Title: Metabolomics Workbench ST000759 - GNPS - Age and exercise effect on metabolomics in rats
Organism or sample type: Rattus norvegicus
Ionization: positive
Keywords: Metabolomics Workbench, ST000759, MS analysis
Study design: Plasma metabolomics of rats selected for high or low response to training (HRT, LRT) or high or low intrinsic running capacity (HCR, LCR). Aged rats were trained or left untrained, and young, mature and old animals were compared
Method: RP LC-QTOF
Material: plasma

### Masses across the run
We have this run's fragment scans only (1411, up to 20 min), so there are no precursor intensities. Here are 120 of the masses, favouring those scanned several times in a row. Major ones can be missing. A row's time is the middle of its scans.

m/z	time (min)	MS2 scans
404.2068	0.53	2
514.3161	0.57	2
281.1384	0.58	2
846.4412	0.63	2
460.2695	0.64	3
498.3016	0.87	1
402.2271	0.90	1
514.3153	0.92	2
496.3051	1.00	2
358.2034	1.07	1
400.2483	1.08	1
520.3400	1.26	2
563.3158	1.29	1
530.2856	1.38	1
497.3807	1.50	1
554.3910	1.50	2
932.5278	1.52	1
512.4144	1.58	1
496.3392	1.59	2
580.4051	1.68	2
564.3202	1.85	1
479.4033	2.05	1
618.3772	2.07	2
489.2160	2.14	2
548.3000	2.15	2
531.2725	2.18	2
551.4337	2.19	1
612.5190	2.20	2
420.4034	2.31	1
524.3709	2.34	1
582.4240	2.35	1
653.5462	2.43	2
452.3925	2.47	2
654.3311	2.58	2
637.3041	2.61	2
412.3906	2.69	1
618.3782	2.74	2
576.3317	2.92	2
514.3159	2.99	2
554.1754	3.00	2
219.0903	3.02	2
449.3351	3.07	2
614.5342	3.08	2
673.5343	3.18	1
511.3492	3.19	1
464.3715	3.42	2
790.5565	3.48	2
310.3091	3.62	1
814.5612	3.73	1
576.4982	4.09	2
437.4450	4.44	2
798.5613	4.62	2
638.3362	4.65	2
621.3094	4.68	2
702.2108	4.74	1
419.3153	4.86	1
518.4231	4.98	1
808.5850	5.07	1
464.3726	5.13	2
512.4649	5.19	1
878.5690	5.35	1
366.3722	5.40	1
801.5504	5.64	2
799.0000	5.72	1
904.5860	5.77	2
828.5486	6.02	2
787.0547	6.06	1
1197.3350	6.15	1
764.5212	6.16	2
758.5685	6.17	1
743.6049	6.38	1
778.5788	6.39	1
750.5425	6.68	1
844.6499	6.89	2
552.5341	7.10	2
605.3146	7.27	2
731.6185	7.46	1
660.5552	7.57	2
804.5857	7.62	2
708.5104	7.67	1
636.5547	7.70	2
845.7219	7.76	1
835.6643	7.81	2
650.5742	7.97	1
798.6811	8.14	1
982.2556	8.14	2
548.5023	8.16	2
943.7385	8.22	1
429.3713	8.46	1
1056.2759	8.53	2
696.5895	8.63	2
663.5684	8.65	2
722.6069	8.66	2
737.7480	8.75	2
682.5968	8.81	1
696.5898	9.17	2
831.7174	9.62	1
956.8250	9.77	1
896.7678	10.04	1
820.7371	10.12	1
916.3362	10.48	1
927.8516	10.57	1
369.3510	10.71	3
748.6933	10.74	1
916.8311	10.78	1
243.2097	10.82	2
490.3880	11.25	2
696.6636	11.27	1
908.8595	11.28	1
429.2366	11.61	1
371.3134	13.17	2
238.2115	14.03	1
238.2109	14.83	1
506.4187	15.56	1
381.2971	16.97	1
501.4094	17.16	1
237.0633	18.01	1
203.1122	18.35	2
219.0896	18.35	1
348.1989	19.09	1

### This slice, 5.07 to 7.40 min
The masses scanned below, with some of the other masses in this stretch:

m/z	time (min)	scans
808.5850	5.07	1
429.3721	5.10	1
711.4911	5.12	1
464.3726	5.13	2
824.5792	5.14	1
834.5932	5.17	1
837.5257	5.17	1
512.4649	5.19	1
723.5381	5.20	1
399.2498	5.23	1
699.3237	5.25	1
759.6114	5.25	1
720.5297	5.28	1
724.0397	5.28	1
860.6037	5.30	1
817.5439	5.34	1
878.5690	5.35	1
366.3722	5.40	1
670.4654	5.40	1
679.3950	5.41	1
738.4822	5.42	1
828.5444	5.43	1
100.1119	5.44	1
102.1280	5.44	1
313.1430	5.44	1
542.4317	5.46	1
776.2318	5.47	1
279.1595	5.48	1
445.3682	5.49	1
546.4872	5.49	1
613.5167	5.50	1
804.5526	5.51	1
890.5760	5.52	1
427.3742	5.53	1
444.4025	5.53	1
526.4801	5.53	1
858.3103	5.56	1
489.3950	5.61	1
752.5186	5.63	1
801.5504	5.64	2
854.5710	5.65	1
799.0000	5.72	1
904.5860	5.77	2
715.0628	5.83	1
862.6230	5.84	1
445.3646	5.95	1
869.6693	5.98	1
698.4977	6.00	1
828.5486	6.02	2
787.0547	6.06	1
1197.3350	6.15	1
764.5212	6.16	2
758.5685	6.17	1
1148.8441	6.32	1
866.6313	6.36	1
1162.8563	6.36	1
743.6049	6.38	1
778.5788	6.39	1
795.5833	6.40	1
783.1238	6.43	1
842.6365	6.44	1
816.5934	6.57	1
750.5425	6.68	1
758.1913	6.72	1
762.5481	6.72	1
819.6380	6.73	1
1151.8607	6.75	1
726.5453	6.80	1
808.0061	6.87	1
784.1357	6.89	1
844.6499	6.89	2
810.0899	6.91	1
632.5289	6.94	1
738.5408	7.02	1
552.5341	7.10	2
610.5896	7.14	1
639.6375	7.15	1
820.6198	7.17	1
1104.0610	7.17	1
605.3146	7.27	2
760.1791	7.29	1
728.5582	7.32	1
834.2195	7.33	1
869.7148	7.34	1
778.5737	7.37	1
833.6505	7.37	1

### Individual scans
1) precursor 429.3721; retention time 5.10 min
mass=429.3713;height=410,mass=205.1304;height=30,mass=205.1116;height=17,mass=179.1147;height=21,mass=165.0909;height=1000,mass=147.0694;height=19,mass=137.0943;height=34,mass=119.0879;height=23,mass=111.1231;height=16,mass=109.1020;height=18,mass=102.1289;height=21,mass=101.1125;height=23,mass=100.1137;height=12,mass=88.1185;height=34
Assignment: The ion is C29H49O2+. Estimated probability 0.95. Likely class: Prenol lipids. This scan alone may not settle the call.
Annotated peaks:
  165.0909: C10H13O2+
  429.3713: C29H49O2+ (precursor)
Candidates for C29H48O2 [M+H]+, with the chance of each:
  Cc1c(C)c2c(c(C)c1O)CCC(C)(C=CCC(C)CCCC(C)CCCC(C)C)O2 (0.21)
  not listed (0.79)

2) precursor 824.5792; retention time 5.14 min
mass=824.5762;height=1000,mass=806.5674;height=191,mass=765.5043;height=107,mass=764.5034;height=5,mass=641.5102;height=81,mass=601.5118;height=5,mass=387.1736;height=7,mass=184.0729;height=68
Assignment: Tentatively the lipid PC 38:5;O (C46H82NO9P, [M+H]+). Estimated probability 0.59.
Annotated peaks:
  184.0729: C5H15NO4P+
  765.5043: C43H74O9P+ loss of C3H9N
  806.5674: C46H81NO8P+ loss of H2O
  824.5762: C46H83NO9P+ (precursor)

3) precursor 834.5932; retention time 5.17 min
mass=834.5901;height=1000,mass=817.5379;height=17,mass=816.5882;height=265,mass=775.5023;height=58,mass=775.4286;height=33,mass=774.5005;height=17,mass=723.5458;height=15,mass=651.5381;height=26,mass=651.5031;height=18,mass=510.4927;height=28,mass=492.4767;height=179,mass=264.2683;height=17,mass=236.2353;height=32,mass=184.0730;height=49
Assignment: Tentatively the lipid Hex2Cer 32:1;O2 (C44H83NO13, [M+H]+). Estimated probability 0.54.
Annotated peaks:
  264.2683: C18H34N+
  492.4767: C32H62NO2+
  510.4927: C32H64NO3+
  651.5031: C35H71O10+ loss of C9H13NO3
  723.5458: C42H75O9+
  816.5882: C44H82NO12+ loss of H2O
  834.5901: C44H84NO13+ (precursor)

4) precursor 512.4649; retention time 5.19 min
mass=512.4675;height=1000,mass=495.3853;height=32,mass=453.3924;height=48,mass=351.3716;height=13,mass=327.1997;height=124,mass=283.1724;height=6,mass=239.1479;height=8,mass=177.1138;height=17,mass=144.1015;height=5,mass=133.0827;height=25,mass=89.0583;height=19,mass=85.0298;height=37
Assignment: Tentative composition C31H62NO4+.

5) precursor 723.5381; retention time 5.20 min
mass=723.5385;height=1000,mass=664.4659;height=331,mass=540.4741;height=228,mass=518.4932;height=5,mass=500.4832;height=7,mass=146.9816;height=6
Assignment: Tentatively the lipid SM 34:2;O2 (C39H77N2O6P, [M+Na]+). Estimated probability 0.55.
Annotated peaks:
  664.4659: C36H68NNaO6P+ loss of C3H9N
  723.5385: C39H77N2NaO6P+ (precursor)

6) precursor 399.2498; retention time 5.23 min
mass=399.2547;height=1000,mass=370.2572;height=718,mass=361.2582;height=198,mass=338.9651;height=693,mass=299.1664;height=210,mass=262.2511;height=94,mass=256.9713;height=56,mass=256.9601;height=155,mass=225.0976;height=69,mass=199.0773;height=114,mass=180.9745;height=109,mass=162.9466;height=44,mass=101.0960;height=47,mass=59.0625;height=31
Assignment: Tentative composition C18H40O7P+. This scan alone may not settle the call. Much of the strong signal is not assigned to this ion.

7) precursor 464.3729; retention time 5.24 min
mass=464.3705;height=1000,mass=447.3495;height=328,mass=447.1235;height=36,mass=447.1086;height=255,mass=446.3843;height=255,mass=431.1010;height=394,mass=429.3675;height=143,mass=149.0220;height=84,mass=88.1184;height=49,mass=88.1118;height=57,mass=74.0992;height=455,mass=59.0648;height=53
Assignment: Precursor loses NH3 to 447.3495. Small ions: 88.1118 C5H14N+. Formula: undetermined. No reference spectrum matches.

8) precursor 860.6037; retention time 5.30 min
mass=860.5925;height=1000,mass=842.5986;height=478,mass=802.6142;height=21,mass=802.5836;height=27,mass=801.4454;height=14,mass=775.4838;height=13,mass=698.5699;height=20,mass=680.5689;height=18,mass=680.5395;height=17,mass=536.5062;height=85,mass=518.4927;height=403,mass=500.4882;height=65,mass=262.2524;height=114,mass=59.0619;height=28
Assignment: Tentatively the lipid Hex2Cer 34:2;O2 (C46H85NO13, [M+H]+). Estimated probability 0.81.
Annotated peaks:
  262.2524: C18H32N+
  518.4927: C34H64NO2+
  536.5062: C34H66NO3+
  842.5986: C46H84NO12+ loss of H2O

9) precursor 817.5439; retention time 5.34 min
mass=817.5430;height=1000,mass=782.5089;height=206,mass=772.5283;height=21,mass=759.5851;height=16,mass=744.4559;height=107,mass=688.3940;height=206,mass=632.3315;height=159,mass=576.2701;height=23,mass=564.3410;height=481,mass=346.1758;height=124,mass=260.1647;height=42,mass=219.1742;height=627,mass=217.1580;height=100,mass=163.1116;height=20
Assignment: Likely formula C48H69N3O7 ([M+NH4]+, ion C48H73N4O7+). Estimated probability 0.74. Likely class: Benzene and substituted derivatives.
Annotated peaks:
  219.1742: C15H23O+
  260.1647: C16H22NO2+
  346.1758: C18H24N3O4+
  564.3410: C33H46N3O5+
  632.3315: C36H46N3O7+ loss of C12H27N
  688.3940: C40H54N3O7+ loss of C8H19N
  744.4559: C44H62N3O7+ loss of C4H11N
  782.5089: C48H68N3O6+ loss of H2O + NH3
  817.5430: C48H73N4O7+ (precursor)
Candidates for C48H69N3O7 [M+NH4]+, with the chance of each:
  CC(C)(C)c1cc(Cn2c(=O)n(Cc3cc(C(C)(C)C)c(O)c(C(C)(C)C)c3)c(=O)n(C(O)c3cc(C(C)(C)C)c(O)c(C(C)(C)C)c3)c2=O)cc(C(C)(C)C)c1O (in silico) (0.12)
  CC(C)(C)c1cc(Cn2c(=O)n(Cc3cc(C(C)(C)C)c(O)c(C(C)(C)C)c3)c(=O)n(Cc3cc(C(C)(C)C)c(O)c(C(C)(C)CO)c3)c2=O)cc(C(C)(C)C)c1O (in silico) (0.04)
  not listed (0.84)

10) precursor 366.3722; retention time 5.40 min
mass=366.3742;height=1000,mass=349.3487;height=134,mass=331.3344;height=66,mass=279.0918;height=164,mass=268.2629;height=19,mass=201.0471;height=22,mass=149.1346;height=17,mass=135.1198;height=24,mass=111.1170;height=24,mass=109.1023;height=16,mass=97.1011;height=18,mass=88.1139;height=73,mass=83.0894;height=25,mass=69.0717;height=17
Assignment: Precursor loses NH3 to 349.3487. Small ions: 111.1170 C8H15+, 109.1023 C8H13+, 97.1011 C7H13+. Formula: undetermined. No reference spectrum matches.

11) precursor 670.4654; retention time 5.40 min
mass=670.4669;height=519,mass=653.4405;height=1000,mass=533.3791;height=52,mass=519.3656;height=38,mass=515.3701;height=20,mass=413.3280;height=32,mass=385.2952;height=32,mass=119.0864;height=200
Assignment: Likely formula C40H60O7 ([M+NH4]+, ion C40H64NO7+). Estimated probability 0.79.
Annotated peaks:
  119.0864: C9H11+
  653.4405: C40H61O7+ loss of NH3
  670.4669: C40H64NO7+ (precursor)

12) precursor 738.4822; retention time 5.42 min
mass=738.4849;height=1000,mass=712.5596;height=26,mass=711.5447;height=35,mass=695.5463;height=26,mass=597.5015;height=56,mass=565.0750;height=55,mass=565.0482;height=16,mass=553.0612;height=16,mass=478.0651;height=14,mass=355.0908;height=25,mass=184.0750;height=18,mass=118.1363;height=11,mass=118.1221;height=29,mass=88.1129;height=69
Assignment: Small ions: 118.1221 C6H16NO+, 88.1129 C5H14N+. Formula: undetermined. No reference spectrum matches.

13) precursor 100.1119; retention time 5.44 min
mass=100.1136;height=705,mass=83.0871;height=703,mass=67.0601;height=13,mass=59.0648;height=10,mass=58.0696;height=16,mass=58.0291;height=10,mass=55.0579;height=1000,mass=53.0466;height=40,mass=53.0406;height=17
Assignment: The ion is C6H14N+. This scan alone may not settle the call.

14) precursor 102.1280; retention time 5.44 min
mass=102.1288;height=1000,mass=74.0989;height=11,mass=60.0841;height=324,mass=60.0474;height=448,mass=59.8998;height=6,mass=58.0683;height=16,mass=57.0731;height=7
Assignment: Tentative composition C6H16N+.

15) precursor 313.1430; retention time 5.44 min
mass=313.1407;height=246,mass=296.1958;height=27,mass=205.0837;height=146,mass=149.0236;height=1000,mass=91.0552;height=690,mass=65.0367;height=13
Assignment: Likely Benzyl butyl phthalate, CCCCOC(=O)c1ccccc1C(=O)OCc1ccccc1 or a close isomer (C19H20O4, [M+H]+). Estimated probability 0.81. Likely class: Benzene and substituted derivatives.
Annotated peaks:
  91.0552: C7H7+
  149.0236: C8H5O3+ loss of C11H16O
  313.1407: C19H21O4+ (precursor)
Candidates for C19H20O4 [M+H]+, with the chance of each:
  Benzyl butyl phthalate, CCCCOC(=O)c1ccccc1C(=O)OCc1ccccc1 (0.45)
  not listed (0.55)

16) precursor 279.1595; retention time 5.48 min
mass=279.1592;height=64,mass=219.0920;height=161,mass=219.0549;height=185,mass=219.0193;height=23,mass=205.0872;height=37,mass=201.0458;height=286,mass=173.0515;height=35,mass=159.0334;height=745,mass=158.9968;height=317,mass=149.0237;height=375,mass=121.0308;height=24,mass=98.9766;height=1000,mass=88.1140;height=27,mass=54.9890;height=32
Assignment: Likely calcium adduct ion: CaC10H27N2O4+. Estimated probability 0.73.

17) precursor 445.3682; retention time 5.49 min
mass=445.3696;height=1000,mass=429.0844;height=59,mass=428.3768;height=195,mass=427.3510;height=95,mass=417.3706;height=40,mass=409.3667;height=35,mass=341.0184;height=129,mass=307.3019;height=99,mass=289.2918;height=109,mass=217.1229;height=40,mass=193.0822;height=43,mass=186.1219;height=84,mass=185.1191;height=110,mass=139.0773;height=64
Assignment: Tentative composition C29H49O3+. This scan alone may not settle the call.

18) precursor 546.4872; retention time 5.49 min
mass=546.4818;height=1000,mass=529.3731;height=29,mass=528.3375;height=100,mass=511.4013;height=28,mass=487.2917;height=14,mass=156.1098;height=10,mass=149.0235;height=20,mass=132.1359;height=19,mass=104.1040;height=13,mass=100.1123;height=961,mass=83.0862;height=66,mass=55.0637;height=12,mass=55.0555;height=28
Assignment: Candidate ion formulas, none certain: C35H64NO3+, score 0.75. Top candidate: [M+H]+ of C35H63NO3. If C35H64NO3+: assigned product ions: 100.1123 C6H14N+, 83.0862 C6H11+. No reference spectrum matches.

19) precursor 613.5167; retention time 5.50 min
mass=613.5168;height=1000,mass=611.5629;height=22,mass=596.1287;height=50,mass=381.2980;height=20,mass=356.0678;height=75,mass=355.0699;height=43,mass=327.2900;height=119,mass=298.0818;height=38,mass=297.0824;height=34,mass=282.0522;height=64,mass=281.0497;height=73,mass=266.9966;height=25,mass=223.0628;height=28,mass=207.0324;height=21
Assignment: Formula: undetermined. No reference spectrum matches.

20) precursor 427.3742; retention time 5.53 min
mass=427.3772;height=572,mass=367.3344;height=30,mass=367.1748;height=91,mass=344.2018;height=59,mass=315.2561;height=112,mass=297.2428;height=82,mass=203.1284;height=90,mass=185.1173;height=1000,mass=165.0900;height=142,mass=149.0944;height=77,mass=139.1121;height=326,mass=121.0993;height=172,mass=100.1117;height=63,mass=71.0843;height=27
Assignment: Likely formula C26H50O4 ([M+H]+, ion C26H51O4+). This scan alone may not settle the call. Estimated probability 0.88.
Annotated peaks:
  139.1121: C9H15O+
  185.1173: C10H17O3+
  203.1284: C10H19O4+
  297.2428: C18H33O3+ loss of C8H18O
  427.3772: C26H51O4+ (precursor)
Candidates for C26H50O4 [M+H]+, with the chance of each:
  Dioctyl sebacate, CCCCCCCCOC(=O)CCCCCCCCC(=O)OCCCCCCCC (0.29)
  bis (2ethylhexyl) sebacate, CCCCC(CC)COC(=O)CCCCCCCCC(=O)OCC(CC)CCCC (0.06)
  10-O-(2-ethylhexyl) 1-O-octyl decanedioate, CCCCCCCCOC(=O)CCCCCCCCC(=O)OCC(CC)CCCC (0.04)
  bis(6-methylheptyl) decanedioate, CC(C)CCCCCOC(=O)CCCCCCCCC(=O)OCCCCCC(C)C (0.03)
  not listed (0.58)

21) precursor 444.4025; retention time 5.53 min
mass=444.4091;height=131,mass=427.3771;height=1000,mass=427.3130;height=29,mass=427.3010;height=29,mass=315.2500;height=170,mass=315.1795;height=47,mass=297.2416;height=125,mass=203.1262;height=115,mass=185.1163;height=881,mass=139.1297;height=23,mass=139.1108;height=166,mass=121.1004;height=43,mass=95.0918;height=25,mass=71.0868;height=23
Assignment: Elutes with scan 20, and the two masses fit one molecule, C26H50O4, as [M+H]+ there and [M+NH4]+ here. The ion is then C26H54NO4+.
Annotated peaks:
  121.1004: C9H13+
  185.1163: C10H17O3+
  427.3771: C26H51O4+ loss of NH3
  444.4091: C26H54NO4+ (precursor)

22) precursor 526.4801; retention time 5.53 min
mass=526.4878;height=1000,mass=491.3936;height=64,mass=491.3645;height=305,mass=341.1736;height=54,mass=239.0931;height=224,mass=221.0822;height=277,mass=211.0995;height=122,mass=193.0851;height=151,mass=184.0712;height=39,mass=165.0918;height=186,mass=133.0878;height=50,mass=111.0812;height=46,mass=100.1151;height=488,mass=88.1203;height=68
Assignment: Tentative composition C32H64NO4+. This scan alone may not settle the call.

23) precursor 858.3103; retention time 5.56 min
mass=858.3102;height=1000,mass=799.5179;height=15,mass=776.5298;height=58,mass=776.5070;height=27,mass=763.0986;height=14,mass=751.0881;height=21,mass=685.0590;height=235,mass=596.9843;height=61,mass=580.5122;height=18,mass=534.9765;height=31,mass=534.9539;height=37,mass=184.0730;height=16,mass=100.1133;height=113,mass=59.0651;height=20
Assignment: Small ions: 100.1133 C6H14N+. Formula: undetermined. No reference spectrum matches.

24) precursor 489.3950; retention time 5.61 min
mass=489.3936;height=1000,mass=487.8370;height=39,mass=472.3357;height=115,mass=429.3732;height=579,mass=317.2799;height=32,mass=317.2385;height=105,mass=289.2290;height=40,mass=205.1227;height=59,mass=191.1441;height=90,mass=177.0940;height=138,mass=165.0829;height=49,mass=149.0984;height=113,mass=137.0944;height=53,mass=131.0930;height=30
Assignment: Tentative composition C31H53O4+. This scan alone may not settle the call. Estimated probability 0.66.
Annotated peaks:
  191.1441: C13H19O+
  205.1227: C13H17O2+
  429.3732: C29H49O2+ loss of C2H4O2
  489.3936: C31H53O4+ (precursor)

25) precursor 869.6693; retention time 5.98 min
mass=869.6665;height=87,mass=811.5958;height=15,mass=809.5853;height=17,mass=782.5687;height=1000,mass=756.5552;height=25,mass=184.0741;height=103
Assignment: Tentative composition C49H94N2O8P+.
Annotated peaks:
  184.0741: C5H15NO4P+
  782.5687: C44H81NO8P+ loss of C5H13N
  869.6665: C49H94N2O8P+ (precursor)

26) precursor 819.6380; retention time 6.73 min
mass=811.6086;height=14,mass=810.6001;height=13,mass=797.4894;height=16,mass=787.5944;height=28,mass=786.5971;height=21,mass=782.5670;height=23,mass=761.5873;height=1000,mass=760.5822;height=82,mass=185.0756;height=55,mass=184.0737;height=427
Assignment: Tentatively the lipid SM 43:6;O2 (C48H87N2O6P, [M+H]+). Estimated probability 0.66.
Annotated peaks:
  184.0737: C5H15NO4P+
  761.5873: C46H82O6P+ loss of C2H6N2

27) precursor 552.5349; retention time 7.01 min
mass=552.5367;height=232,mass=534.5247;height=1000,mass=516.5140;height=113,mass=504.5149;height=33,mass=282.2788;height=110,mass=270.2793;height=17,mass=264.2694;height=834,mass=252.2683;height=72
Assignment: Cer 18:1;O2/17:0, C35H69NO3, [M+H]+; ceramide by its class-specific fragments.
Annotated peaks:
  252.2683: C17H34N+
  264.2694: C18H34N+
  282.2788: C18H36NO+
  516.5140: C35H66NO+ loss of 2 H2O
  534.5247: C35H68NO2+ loss of H2O
  552.5367: C35H70NO3+ (precursor)

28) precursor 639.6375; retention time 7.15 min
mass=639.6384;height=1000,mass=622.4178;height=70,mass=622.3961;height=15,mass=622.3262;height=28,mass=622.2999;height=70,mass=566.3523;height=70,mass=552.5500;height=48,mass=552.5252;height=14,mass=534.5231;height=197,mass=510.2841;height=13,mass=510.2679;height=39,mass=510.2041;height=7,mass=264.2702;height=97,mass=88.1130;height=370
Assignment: Small ions: 88.1130 C5H14N+. Candidate ion formulas, none certain: C40H83N2O3+, score 0.17. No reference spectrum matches.

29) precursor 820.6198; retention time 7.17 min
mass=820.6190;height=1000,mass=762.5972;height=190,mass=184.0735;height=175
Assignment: Likely formula C48H86NO7P ([M+H]+, ion C48H87NO7P+). Estimated probability 0.83. Likely class: Glycerophospholipids.
Annotated peaks:
  184.0735: C5H15NO4P+
  762.5972: C46H83O6P+•
  820.6190: C48H87NO7P+ (precursor)

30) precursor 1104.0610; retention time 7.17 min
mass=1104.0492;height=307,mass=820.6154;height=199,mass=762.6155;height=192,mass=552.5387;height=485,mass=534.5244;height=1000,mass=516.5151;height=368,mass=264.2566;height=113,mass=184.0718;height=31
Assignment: Comes out with scan 27, and together they fit one molecule, C35H69NO3, as [M+H]+ there and [2M+H]+ here. That would make the ion C70H139N2O6+.

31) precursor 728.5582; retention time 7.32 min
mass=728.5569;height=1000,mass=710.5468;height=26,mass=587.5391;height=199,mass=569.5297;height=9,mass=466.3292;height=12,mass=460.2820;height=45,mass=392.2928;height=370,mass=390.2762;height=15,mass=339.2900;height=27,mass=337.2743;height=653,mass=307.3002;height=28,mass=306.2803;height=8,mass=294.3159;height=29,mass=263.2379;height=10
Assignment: Tentatively the lipid PE O-36:3 (C41H78NO7P, [M+H]+). Estimated probability 0.52.
Annotated peaks:
  294.3159: C20H40N+
  307.3002: C21H39O+
  337.2743: C21H37O3+
  339.2900: C21H39O3+
  460.2820: C23H43NO6P+
  587.5391: C39H71O3+ loss of C2H8NO4P
  710.5468: C41H77NO6P+ loss of H2O
  728.5569: C41H79NO7P+ (precursor)

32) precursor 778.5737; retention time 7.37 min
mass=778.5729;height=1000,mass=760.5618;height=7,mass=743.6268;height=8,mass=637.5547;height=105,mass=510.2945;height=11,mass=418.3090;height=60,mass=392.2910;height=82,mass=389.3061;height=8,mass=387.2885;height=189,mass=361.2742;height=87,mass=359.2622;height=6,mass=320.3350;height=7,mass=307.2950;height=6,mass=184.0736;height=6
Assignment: Tentatively the lipid PE O-40:6 (C45H80NO7P, [M+H]+). Estimated probability 0.55.
Annotated peaks:
  361.2742: C23H37O3+
  387.2885: C25H39O3+
  389.3061: C25H41O3+
  392.2910: C20H43NO4P+
  778.5729: C45H81NO7P+ (precursor)

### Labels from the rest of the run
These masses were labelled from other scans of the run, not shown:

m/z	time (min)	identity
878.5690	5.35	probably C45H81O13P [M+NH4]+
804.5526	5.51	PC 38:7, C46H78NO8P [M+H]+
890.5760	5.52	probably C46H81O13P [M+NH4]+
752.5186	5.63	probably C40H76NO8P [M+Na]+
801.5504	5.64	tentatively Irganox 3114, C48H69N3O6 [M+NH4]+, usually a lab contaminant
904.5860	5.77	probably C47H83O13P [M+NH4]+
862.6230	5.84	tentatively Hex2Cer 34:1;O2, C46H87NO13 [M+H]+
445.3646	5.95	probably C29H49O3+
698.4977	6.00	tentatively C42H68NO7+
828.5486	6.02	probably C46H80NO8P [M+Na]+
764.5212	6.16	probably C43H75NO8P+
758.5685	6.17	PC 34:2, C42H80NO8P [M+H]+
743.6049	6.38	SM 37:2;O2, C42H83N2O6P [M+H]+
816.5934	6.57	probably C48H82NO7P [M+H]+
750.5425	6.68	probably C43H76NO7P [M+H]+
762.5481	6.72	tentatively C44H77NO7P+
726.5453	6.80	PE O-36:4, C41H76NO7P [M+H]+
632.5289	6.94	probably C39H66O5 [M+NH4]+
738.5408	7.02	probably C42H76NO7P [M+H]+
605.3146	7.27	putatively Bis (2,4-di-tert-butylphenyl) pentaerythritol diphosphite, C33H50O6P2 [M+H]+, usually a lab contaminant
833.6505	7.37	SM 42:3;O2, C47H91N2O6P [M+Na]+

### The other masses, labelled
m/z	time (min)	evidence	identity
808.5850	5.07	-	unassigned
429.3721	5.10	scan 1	probably C29H49O2+
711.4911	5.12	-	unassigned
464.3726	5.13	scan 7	unassigned
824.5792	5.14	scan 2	tentatively PC 38:5;O, C46H82NO9P [M+H]+
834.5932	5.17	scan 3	tentatively Hex2Cer 32:1;O2, C44H83NO13 [M+H]+
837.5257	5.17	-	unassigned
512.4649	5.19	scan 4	tentatively C31H62NO4+
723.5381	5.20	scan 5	tentatively SM 34:2;O2, C39H77N2O6P [M+Na]+
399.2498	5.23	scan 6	tentatively C18H40O7P+ (the spectrum may be mixed)
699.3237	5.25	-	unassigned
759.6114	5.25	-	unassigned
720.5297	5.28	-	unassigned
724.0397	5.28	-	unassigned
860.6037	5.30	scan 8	tentatively Hex2Cer 34:2;O2, C46H85NO13 [M+H]+
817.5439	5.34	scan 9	probably C48H69N3O7 [M+NH4]+
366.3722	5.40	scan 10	unassigned
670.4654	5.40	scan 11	probably C40H60O7 [M+NH4]+
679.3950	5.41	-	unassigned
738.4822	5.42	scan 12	unassigned
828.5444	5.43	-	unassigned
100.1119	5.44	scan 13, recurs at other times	probably C6H14N+ (perhaps background, or a peak's tail)
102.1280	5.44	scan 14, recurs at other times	tentatively C6H16N+ (perhaps background, or a peak's tail)
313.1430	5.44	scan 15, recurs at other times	likely Benzyl butyl phthalate or an isomer, C19H20O4 [M+H]+, usually a lab contaminant (perhaps background, or a peak's tail)
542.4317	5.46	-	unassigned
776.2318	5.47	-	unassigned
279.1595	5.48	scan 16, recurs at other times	probably a calcium adduct ion (perhaps background, or a peak's tail)
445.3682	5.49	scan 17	tentatively C29H49O3+
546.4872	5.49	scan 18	unassigned
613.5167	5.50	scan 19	unassigned
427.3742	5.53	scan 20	probably C26H50O4 [M+H]+
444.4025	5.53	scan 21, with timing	probably [M+NH4]+ of the molecule that gives 427.3742 (C26H50O4)
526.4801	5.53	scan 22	tentatively C32H64NO4+
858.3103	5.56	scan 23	unassigned
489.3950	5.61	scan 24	tentatively C31H53O4+
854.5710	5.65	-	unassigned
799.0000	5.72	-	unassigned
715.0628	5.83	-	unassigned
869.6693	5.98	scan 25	tentatively C49H94N2O8P+
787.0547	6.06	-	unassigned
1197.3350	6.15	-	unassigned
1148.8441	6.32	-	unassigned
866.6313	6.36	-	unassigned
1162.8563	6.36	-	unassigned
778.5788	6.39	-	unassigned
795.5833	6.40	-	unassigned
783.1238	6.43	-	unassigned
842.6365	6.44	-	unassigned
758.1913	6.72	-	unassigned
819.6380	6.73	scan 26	tentatively SM 43:6;O2, C48H87N2O6P [M+H]+
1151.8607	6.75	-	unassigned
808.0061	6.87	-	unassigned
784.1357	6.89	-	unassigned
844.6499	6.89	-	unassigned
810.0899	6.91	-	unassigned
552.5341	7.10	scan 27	Cer 18:1;O2/17:0, C35H69NO3 [M+H]+
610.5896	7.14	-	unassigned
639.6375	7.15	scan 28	unassigned
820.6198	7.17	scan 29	probably C48H86NO7P [M+H]+
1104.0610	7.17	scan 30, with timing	probably [2M+H]+ of the molecule that gives 552.5341 (Cer 18:1;O2/17:0)
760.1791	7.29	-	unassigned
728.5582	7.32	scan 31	tentatively PE O-36:3, C41H78NO7P [M+H]+
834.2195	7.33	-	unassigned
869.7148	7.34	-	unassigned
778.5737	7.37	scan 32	tentatively PE O-40:6, C45H80NO7P [M+H]+

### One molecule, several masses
- At 5.53 min, 2 masses probably come from one molecule, C26H50O4: 427.3742 [M+H]+ and 444.4025 [M+NH4]+.
- At 7.10 min, 2 masses probably come from one molecule, Cer 18:1;O2/17:0 (C35H69NO3): 552.5341 [M+H]+ and 1104.0610 [2M+H]+.